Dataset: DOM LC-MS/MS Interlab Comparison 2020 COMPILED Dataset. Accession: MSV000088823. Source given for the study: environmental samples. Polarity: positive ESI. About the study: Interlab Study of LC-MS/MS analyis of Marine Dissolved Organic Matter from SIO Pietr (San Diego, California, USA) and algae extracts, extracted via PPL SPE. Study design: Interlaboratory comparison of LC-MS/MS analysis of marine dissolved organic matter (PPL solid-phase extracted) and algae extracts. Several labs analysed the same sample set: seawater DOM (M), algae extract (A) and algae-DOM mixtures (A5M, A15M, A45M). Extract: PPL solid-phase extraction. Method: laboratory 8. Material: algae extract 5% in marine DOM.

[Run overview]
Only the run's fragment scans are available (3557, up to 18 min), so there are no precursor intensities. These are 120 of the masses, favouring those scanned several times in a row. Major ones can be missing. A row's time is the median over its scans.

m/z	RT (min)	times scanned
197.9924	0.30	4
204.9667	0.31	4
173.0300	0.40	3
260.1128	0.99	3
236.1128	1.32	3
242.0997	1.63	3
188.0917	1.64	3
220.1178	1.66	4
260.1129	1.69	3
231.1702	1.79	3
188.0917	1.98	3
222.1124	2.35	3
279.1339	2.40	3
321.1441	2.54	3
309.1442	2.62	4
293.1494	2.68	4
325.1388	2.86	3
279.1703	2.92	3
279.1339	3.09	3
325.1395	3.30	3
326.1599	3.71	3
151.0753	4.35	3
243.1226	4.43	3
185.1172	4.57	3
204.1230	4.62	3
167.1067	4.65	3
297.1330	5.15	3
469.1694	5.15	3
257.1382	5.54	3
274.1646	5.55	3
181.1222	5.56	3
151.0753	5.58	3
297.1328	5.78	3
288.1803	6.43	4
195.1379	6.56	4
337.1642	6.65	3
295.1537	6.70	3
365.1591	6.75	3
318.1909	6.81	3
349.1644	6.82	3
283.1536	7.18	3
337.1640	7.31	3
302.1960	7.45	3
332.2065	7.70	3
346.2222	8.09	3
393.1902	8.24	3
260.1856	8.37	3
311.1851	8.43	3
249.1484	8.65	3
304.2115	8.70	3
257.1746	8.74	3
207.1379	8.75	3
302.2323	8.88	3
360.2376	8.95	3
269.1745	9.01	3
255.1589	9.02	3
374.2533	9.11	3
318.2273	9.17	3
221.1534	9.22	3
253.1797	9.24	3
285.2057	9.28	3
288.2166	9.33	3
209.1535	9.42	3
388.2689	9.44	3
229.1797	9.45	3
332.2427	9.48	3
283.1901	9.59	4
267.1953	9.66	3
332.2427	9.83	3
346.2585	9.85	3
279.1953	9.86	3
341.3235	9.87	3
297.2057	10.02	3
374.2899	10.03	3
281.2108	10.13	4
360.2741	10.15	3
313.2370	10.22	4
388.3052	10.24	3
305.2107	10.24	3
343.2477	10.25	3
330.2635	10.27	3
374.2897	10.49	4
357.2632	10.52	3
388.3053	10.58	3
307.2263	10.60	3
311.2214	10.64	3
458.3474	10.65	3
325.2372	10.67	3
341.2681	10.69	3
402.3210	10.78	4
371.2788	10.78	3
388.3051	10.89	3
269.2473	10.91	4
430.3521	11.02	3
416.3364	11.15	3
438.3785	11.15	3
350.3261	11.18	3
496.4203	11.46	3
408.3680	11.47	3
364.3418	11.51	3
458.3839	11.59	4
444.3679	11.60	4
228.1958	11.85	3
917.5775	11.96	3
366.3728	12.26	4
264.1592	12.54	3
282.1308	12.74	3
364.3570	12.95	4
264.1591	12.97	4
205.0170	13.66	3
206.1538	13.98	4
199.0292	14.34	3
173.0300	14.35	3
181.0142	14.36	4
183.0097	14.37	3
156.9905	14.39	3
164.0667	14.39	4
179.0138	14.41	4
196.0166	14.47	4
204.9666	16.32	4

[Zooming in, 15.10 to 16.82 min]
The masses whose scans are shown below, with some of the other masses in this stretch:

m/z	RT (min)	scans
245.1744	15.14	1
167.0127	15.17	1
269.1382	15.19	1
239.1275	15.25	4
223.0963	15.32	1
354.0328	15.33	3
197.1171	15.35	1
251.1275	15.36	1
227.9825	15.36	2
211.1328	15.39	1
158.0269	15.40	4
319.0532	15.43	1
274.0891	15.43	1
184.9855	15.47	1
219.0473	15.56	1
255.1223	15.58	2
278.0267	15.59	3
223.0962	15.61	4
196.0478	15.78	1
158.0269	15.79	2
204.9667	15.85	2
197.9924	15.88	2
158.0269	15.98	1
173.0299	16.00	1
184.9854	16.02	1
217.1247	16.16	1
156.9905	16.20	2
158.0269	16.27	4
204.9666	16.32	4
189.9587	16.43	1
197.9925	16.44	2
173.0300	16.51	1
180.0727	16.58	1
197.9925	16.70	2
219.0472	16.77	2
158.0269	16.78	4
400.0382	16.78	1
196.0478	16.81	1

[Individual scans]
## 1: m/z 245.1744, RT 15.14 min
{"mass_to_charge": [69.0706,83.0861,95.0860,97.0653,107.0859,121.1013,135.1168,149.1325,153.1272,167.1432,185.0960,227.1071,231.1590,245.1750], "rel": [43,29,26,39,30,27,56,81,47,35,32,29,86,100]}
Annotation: Likely formula C13H24O4 ([M+H]+, ion C13H25O4+).
Fragment ions:
  m/z 245.1750 precursor
  m/z 231.1590 C12H23O4+ loss of CH2
  m/z 167.1432 C11H19O+ loss of C2H6O3
  m/z 153.1272 C10H17O+ loss of C3H8O3
  m/z 149.1325 C11H17+
  m/z 135.1168 C10H15+
  m/z 121.1013 C9H13+
  m/z 107.0859 C8H11+
  m/z 97.0653 C6H9O+
  m/z 95.0860 C7H11+
  m/z 83.0861 C6H11+
  m/z 69.0706 C5H9+
Structure candidates for C13H24O4 [M+H]+, most likely first:
  Brassylic acid, O=C(O)CCCCCCCCCCCC(=O)O 20%
  12-methoxy-12-oxododecanoic acid, COC(=O)CCCCCCCCCCC(=O)O 16%
  other 64%

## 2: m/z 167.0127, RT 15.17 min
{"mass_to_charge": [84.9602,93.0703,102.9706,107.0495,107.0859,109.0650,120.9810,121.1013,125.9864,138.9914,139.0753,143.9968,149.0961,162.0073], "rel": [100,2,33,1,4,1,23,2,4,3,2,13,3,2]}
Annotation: Likely inorganic or metal-containing ion.

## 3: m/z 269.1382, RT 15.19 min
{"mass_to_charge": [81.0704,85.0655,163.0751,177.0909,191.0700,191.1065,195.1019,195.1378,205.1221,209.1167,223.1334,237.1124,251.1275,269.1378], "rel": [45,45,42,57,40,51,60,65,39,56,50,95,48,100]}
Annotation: Ion formula C14H21O5+; adduct and structure open.
Fragment ions:
  m/z 269.1378 precursor
  m/z 251.1275 C14H19O4+ loss of H2O
  m/z 237.1124 C13H17O4+ loss of CH4O
  m/z 223.1334 C13H19O3+ loss of CH2O2
  m/z 209.1167 C12H17O3+ loss of C2H4O2
  m/z 205.1221 C13H17O2+ loss of CH2O2 + H2O
  m/z 195.1378 C12H19O2+ loss of C2H2O3
  m/z 195.1019 C11H15O3+ loss of C3H6O2
  m/z 191.1065 C12H15O2+ loss of C2H6O3
  m/z 191.0700 C11H11O3+
  m/z 177.0909 C11H13O2+ loss of C3H8O3
  m/z 163.0751 C10H11O2+
  m/z 85.0655 C5H9O+
  m/z 81.0704 C6H9+

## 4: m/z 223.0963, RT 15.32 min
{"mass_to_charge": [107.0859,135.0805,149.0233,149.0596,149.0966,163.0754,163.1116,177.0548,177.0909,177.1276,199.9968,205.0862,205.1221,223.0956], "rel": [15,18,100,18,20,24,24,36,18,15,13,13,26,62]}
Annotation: Ion formula C12H15O4+; adduct and structure open.
Fragment ions:
  m/z 223.0956 precursor
  m/z 205.0862 C12H13O3+ loss of H2O
  m/z 177.0909 C11H13O2+ loss of CH2O2
  m/z 177.0548 C10H9O3+ loss of C2H6O
  m/z 163.0754 C10H11O2+ loss of C2H4O2
  m/z 149.0966 C10H13O+ loss of C2H2O3
  m/z 149.0596 C9H9O2+ loss of C3H6O2
  m/z 149.0233 C8H5O3+ loss of C4H10O
  m/z 135.0805 C9H11O+ loss of C3H4O3
  m/z 107.0859 C8H11+

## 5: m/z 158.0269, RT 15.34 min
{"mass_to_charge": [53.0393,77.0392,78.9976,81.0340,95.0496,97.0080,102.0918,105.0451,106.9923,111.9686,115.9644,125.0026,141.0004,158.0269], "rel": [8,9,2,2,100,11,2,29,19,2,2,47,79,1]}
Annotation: Ion formula C6H8NO2S+; adduct and structure open. Likely class: Benzene and substituted derivatives.
Fragment ions:
  m/z 158.0269 precursor
  m/z 141.0004 C6H5O2S+ loss of NH3
  m/z 95.0496 C6H7O+ loss of HNOS
  m/z 77.0392 C6H5+ loss of H3NO2S
  m/z 53.0393 C4H5+

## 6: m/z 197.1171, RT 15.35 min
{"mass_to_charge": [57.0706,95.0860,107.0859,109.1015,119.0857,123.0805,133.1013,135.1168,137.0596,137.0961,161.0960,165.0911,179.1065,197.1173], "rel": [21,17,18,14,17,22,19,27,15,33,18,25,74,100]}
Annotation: Ion formula C11H17O3+; adduct and structure open. Likely class: Benzofurans.
Fragment ions:
  m/z 197.1173 precursor
  m/z 179.1065 C11H15O2+ loss of H2O
  m/z 165.0911 C10H13O2+ loss of CH4O
  m/z 161.0960 C11H13O+ loss of 2 H2O
  m/z 137.0961 C9H13O+ loss of C2H4O2
  m/z 137.0596 C8H9O2+ loss of C3H8O
  m/z 135.1168 C10H15+ loss of CH2O3
  m/z 133.1013 C10H13+ loss of CH2O2 + H2O
  m/z 123.0805 C8H11O+ loss of C3H6O2
  m/z 119.0857 C9H11+ loss of C2H6O3
  m/z 109.1015 C8H13+ loss of C3H4O3
  m/z 107.0859 C8H11+ loss of C3H6O3
  m/z 95.0860 C7H11+
  m/z 57.0706 C4H9+

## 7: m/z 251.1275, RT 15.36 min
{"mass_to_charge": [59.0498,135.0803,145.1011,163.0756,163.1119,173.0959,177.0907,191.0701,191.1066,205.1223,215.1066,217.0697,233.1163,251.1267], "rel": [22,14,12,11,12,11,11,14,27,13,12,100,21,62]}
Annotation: Losses from the precursor: 2 H2O to 215.1066, CH2O2 to 205.1223, C2H4O2 to 191.1066. Fragments with one fitting formula: 163.1119 C11H15O+, 145.1011 C11H13+, 135.0803 C9H11O+, 59.0498 C3H7O+. Formula: undetermined. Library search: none.

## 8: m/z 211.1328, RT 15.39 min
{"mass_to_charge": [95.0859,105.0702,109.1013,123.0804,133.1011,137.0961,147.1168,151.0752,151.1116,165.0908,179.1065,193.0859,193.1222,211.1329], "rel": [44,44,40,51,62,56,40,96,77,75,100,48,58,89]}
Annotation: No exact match. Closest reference: Methyl jasmonate, CCC=CCC1C(=O)CCC1CC(=O)OC ([M+H]+ 225.1485), shifted by -14.0157 (-CH2). 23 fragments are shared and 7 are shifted. Ion C12H19O3+, neutral C12H18O3. The formula is firmer than the structure.
Fragment ions:
  m/z 211.1329 precursor
  m/z 193.1222 C12H17O2+ loss of H2O
  m/z 179.1065 C11H15O2+ loss of CH4O
  m/z 165.0908 C10H13O2+ loss of C2H6O
  m/z 151.1116 C10H15O+ loss of C2H4O2
  m/z 151.0752 C9H11O2+ loss of C3H8O
  m/z 147.1168 C11H15+ loss of CH2O2 + H2O
  m/z 137.0961 C9H13O+ loss of C3H6O2
  m/z 133.1011 C10H13+ loss of C2H6O3
  m/z 123.0804 C8H11O+ loss of C4H8O2
  m/z 109.1013 C8H13+
  m/z 105.0702 C8H9+
  m/z 95.0859 C7H11+

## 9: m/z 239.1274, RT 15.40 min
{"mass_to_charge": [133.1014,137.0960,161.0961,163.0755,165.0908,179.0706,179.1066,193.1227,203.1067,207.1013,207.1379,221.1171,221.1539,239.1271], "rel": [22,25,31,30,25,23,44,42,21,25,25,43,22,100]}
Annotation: Likely formula C13H18O4 ([M+H]+, ion C13H19O4+).
Fragment ions:
  m/z 239.1271 precursor
  m/z 221.1171 C13H17O3+ loss of H2O
  m/z 207.1013 C12H15O3+ loss of CH4O
  m/z 203.1067 C13H15O2+ loss of 2 H2O
  m/z 193.1227 C12H17O2+ loss of CH2O2
  m/z 179.1066 C11H15O2+ loss of C2H4O2
  m/z 179.0706 C10H11O3+ loss of C3H8O
  m/z 165.0908 C10H13O2+ loss of C3H6O2
  m/z 163.0755 C10H11O2+ loss of C3H8O2
  m/z 161.0961 C11H13O+ loss of C2H6O3
  m/z 137.0960 C9H13O+
  m/z 133.1014 C10H13+

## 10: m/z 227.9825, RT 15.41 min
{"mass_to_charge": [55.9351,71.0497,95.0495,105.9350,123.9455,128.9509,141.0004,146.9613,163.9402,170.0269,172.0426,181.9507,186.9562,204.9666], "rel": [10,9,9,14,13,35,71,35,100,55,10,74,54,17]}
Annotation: Likely inorganic or metal-containing ion.

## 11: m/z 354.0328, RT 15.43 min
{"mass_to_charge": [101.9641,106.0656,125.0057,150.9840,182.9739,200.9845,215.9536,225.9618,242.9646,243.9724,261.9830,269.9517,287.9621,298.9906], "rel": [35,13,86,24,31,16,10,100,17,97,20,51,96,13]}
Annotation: Likely inorganic or metal-containing ion.

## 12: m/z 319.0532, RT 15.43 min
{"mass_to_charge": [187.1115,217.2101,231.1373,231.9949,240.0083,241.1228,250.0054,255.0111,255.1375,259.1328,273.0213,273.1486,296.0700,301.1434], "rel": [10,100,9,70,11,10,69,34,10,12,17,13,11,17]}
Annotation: Formula: undetermined. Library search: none.

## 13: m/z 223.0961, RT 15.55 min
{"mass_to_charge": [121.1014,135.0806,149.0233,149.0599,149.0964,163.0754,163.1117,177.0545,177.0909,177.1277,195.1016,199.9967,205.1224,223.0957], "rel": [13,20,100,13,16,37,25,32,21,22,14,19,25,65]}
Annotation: Ion formula C12H15O4+; adduct and structure open.
Fragment ions:
  m/z 223.0957 precursor
  m/z 195.1016 C11H15O3+ loss of CO
  m/z 177.0909 C11H13O2+ loss of CH2O2
  m/z 177.0545 C10H9O3+ loss of C2H6O
  m/z 163.0754 C10H11O2+ loss of C2H4O2
  m/z 149.0964 C10H13O+ loss of C2H2O3
  m/z 149.0599 C9H9O2+ loss of C3H6O2
  m/z 149.0233 C8H5O3+ loss of C4H10O
  m/z 135.0806 C9H11O+ loss of C3H4O3
  m/z 121.1014 C9H13+

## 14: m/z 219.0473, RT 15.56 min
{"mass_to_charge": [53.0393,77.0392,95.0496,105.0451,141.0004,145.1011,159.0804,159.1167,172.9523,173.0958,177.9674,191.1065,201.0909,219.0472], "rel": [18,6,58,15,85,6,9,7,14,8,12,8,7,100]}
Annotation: [M+H]+ of C12H10O2S; best candidate, uncertain: Diphenylsulfone, O=S(=O)(c1ccccc1)c1ccccc1. Likely class: Benzene and substituted derivatives.
Fragment ions:
  m/z 219.0472 precursor
  m/z 159.0804 C11H11O+ loss of COS
  m/z 141.0004 C6H5O2S+ loss of C6H6
  m/z 95.0496 C6H7O+
  m/z 77.0392 C6H5+
  m/z 53.0393 C4H5+
Structure candidates for C12H10O2S [M+H]+, most likely first:
  Diphenylsulfone, O=S(=O)(c1ccccc1)c1ccccc1 66%
  other 34%

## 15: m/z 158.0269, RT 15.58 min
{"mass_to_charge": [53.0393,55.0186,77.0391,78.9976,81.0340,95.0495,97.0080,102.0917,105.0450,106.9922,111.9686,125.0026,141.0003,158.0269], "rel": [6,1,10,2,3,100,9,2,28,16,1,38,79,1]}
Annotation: Ion formula C6H8NO2S+; adduct and structure open. Likely class: Benzene and substituted derivatives.
Fragment ions:
  m/z 158.0269 precursor
  m/z 141.0003 C6H5O2S+ loss of NH3
  m/z 95.0495 C6H7O+ loss of HNOS
  m/z 77.0391 C6H5+ loss of H3NO2S
  m/z 53.0393 C4H5+

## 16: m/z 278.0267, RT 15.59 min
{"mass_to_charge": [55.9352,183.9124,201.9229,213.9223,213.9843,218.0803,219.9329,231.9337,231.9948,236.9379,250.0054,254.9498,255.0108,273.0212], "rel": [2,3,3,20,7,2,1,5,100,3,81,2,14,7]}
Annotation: Likely metal adduct ion.

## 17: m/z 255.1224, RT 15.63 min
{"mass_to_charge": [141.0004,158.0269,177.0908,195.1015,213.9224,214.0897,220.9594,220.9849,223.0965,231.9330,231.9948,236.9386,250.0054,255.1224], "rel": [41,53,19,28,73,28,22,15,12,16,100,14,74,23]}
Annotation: Ion formula probably C13H19O5+. The call may need more than this one scan. Some main peaks are unassigned, so the spectrum may be mixed.

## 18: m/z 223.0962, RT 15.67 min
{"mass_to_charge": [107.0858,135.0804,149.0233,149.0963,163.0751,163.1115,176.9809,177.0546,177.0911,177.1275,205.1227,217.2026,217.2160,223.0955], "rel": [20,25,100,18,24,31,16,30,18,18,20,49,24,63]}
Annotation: Losses from the precursor: CH2O2 to 177.0911, C2H6O to 177.0546, C2H4O2 to 163.0751, C2H2O3 to 149.0963. Fragments with one fitting formula: 149.0963 C10H13O+, 135.0804 C9H11O+, 107.0858 C8H11+. Formula: undetermined. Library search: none.

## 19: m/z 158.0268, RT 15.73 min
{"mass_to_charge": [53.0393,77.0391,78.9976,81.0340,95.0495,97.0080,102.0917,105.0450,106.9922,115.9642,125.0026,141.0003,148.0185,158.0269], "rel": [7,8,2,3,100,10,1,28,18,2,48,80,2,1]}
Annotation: Ion formula C6H8NO2S+; adduct and structure open. Likely class: Benzene and substituted derivatives.
Fragment ions:
  m/z 158.0269 precursor
  m/z 141.0003 C6H5O2S+ loss of NH3
  m/z 95.0495 C6H7O+ loss of HNOS
  m/z 77.0391 C6H5+ loss of H3NO2S
  m/z 53.0393 C4H5+

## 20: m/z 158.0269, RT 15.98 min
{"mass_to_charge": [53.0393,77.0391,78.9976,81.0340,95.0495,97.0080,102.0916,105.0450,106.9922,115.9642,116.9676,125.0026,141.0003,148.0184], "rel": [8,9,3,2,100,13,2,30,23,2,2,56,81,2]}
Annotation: Ion formula C6H8NO2S+; adduct and structure open. Likely class: Benzene and substituted derivatives.
Fragment ions:
  m/z 141.0003 C6H5O2S+ loss of NH3
  m/z 95.0495 C6H7O+ loss of HNOS
  m/z 77.0391 C6H5+ loss of H3NO2S
  m/z 53.0393 C4H5+

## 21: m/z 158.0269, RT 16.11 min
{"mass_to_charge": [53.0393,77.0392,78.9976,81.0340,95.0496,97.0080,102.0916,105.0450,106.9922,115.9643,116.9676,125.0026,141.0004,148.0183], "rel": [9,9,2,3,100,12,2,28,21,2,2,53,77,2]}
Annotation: Ion formula C6H8NO2S+; adduct and structure open. Likely class: Benzene and substituted derivatives.
Fragment ions:
  m/z 141.0004 C6H5O2S+ loss of NH3
  m/z 95.0496 C6H7O+ loss of HNOS
  m/z 77.0392 C6H5+ loss of H3NO2S
  m/z 53.0393 C4H5+

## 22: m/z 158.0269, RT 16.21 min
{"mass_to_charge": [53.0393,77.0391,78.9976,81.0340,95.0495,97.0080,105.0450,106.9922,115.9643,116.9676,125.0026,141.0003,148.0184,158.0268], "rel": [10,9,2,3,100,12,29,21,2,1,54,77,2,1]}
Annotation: Ion formula C6H8NO2S+; adduct and structure open. Likely class: Benzene and substituted derivatives.
Fragment ions:
  m/z 158.0268 precursor
  m/z 141.0003 C6H5O2S+ loss of NH3
  m/z 95.0495 C6H7O+ loss of HNOS
  m/z 77.0391 C6H5+ loss of H3NO2S
  m/z 53.0393 C4H5+

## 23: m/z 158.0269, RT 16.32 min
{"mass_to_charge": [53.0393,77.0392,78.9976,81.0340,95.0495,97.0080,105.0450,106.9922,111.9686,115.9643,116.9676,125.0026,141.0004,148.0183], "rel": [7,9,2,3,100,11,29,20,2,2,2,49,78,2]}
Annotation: Ion formula C6H8NO2S+; adduct and structure open. Likely class: Benzene and substituted derivatives.
Fragment ions:
  m/z 141.0004 C6H5O2S+ loss of NH3
  m/z 95.0495 C6H7O+ loss of HNOS
  m/z 77.0392 C6H5+ loss of H3NO2S
  m/z 53.0393 C4H5+

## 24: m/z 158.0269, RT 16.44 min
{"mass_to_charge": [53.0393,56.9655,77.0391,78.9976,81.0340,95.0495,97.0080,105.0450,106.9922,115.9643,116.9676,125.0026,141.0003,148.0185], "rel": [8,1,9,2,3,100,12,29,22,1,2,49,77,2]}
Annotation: Ion formula C6H8NO2S+; adduct and structure open. Likely class: Benzene and substituted derivatives.
Fragment ions:
  m/z 141.0003 C6H5O2S+ loss of NH3
  m/z 95.0495 C6H7O+ loss of HNOS
  m/z 77.0391 C6H5+ loss of H3NO2S
  m/z 53.0393 C4H5+

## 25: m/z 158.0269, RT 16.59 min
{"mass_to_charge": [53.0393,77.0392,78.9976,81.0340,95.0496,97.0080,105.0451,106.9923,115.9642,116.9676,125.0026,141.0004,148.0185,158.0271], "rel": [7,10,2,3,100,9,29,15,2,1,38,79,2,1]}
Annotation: Ion formula C6H8NO2S+; adduct and structure open. Likely class: Benzene and substituted derivatives.
Fragment ions:
  m/z 158.0271 precursor
  m/z 141.0004 C6H5O2S+ loss of NH3
  m/z 95.0496 C6H7O+ loss of HNOS
  m/z 77.0392 C6H5+ loss of H3NO2S
  m/z 53.0393 C4H5+

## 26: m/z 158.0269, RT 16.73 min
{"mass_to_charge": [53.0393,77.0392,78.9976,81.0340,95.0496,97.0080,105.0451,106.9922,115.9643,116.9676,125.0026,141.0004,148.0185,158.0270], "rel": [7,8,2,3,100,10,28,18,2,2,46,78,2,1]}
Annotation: Ion formula C6H8NO2S+; adduct and structure open. Likely class: Benzene and substituted derivatives.
Fragment ions:
  m/z 158.0270 precursor
  m/z 141.0004 C6H5O2S+ loss of NH3
  m/z 95.0496 C6H7O+ loss of HNOS
  m/z 77.0392 C6H5+ loss of H3NO2S
  m/z 53.0393 C4H5+

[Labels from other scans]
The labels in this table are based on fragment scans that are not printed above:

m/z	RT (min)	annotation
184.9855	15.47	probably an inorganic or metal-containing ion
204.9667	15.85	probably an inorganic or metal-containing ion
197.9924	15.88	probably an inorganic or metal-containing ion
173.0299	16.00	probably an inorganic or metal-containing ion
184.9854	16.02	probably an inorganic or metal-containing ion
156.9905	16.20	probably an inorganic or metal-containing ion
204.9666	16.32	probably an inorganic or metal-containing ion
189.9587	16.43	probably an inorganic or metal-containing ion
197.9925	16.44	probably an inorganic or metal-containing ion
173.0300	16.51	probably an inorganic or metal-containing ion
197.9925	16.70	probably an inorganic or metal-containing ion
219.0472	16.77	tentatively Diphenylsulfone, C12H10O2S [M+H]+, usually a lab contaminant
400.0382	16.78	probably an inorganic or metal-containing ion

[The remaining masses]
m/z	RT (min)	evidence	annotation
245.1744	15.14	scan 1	probably C13H24O4 [M+H]+
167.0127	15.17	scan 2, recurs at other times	probably an inorganic or metal-containing ion (perhaps background, or a peak's tail)
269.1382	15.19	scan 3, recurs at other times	C14H21O5+ (perhaps background, or a peak's tail)
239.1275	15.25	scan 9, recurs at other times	probably C13H18O4 [M+H]+ (perhaps background, or a peak's tail)
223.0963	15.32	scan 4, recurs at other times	C12H15O4+ (perhaps background, or a peak's tail)
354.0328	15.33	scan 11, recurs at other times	probably an inorganic or metal-containing ion (perhaps background, or a peak's tail)
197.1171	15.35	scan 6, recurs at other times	C11H17O3+ (perhaps background, or a peak's tail)
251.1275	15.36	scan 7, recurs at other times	unknown (perhaps background, or a peak's tail)
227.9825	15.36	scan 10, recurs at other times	probably an inorganic or metal-containing ion (perhaps background, or a peak's tail)
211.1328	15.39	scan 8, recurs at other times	probably C12H18O3 [M+H]+ (perhaps background, or a peak's tail)
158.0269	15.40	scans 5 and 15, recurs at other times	C6H8NO2S+ (perhaps background, or a peak's tail)
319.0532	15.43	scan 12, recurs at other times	unknown (perhaps background, or a peak's tail)
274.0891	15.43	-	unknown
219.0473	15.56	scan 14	tentatively Diphenylsulfone, C12H10O2S [M+H]+, usually a lab contaminant
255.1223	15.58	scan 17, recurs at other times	tentatively C13H19O5+ (the spectrum may be mixed) (perhaps background, or a peak's tail)
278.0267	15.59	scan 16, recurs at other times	probably a metal adduct ion (perhaps background, or a peak's tail)
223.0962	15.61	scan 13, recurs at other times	C12H15O4+ (perhaps background, or a peak's tail)
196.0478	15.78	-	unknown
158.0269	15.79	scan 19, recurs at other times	C6H8NO2S+ (perhaps background, or a peak's tail)
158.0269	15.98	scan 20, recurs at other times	C6H8NO2S+ (perhaps background, or a peak's tail)
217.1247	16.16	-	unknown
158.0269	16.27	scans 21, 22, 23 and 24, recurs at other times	C6H8NO2S+ (perhaps background, or a peak's tail)
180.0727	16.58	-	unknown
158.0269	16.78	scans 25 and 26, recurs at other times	C6H8NO2S+ (perhaps background, or a peak's tail)
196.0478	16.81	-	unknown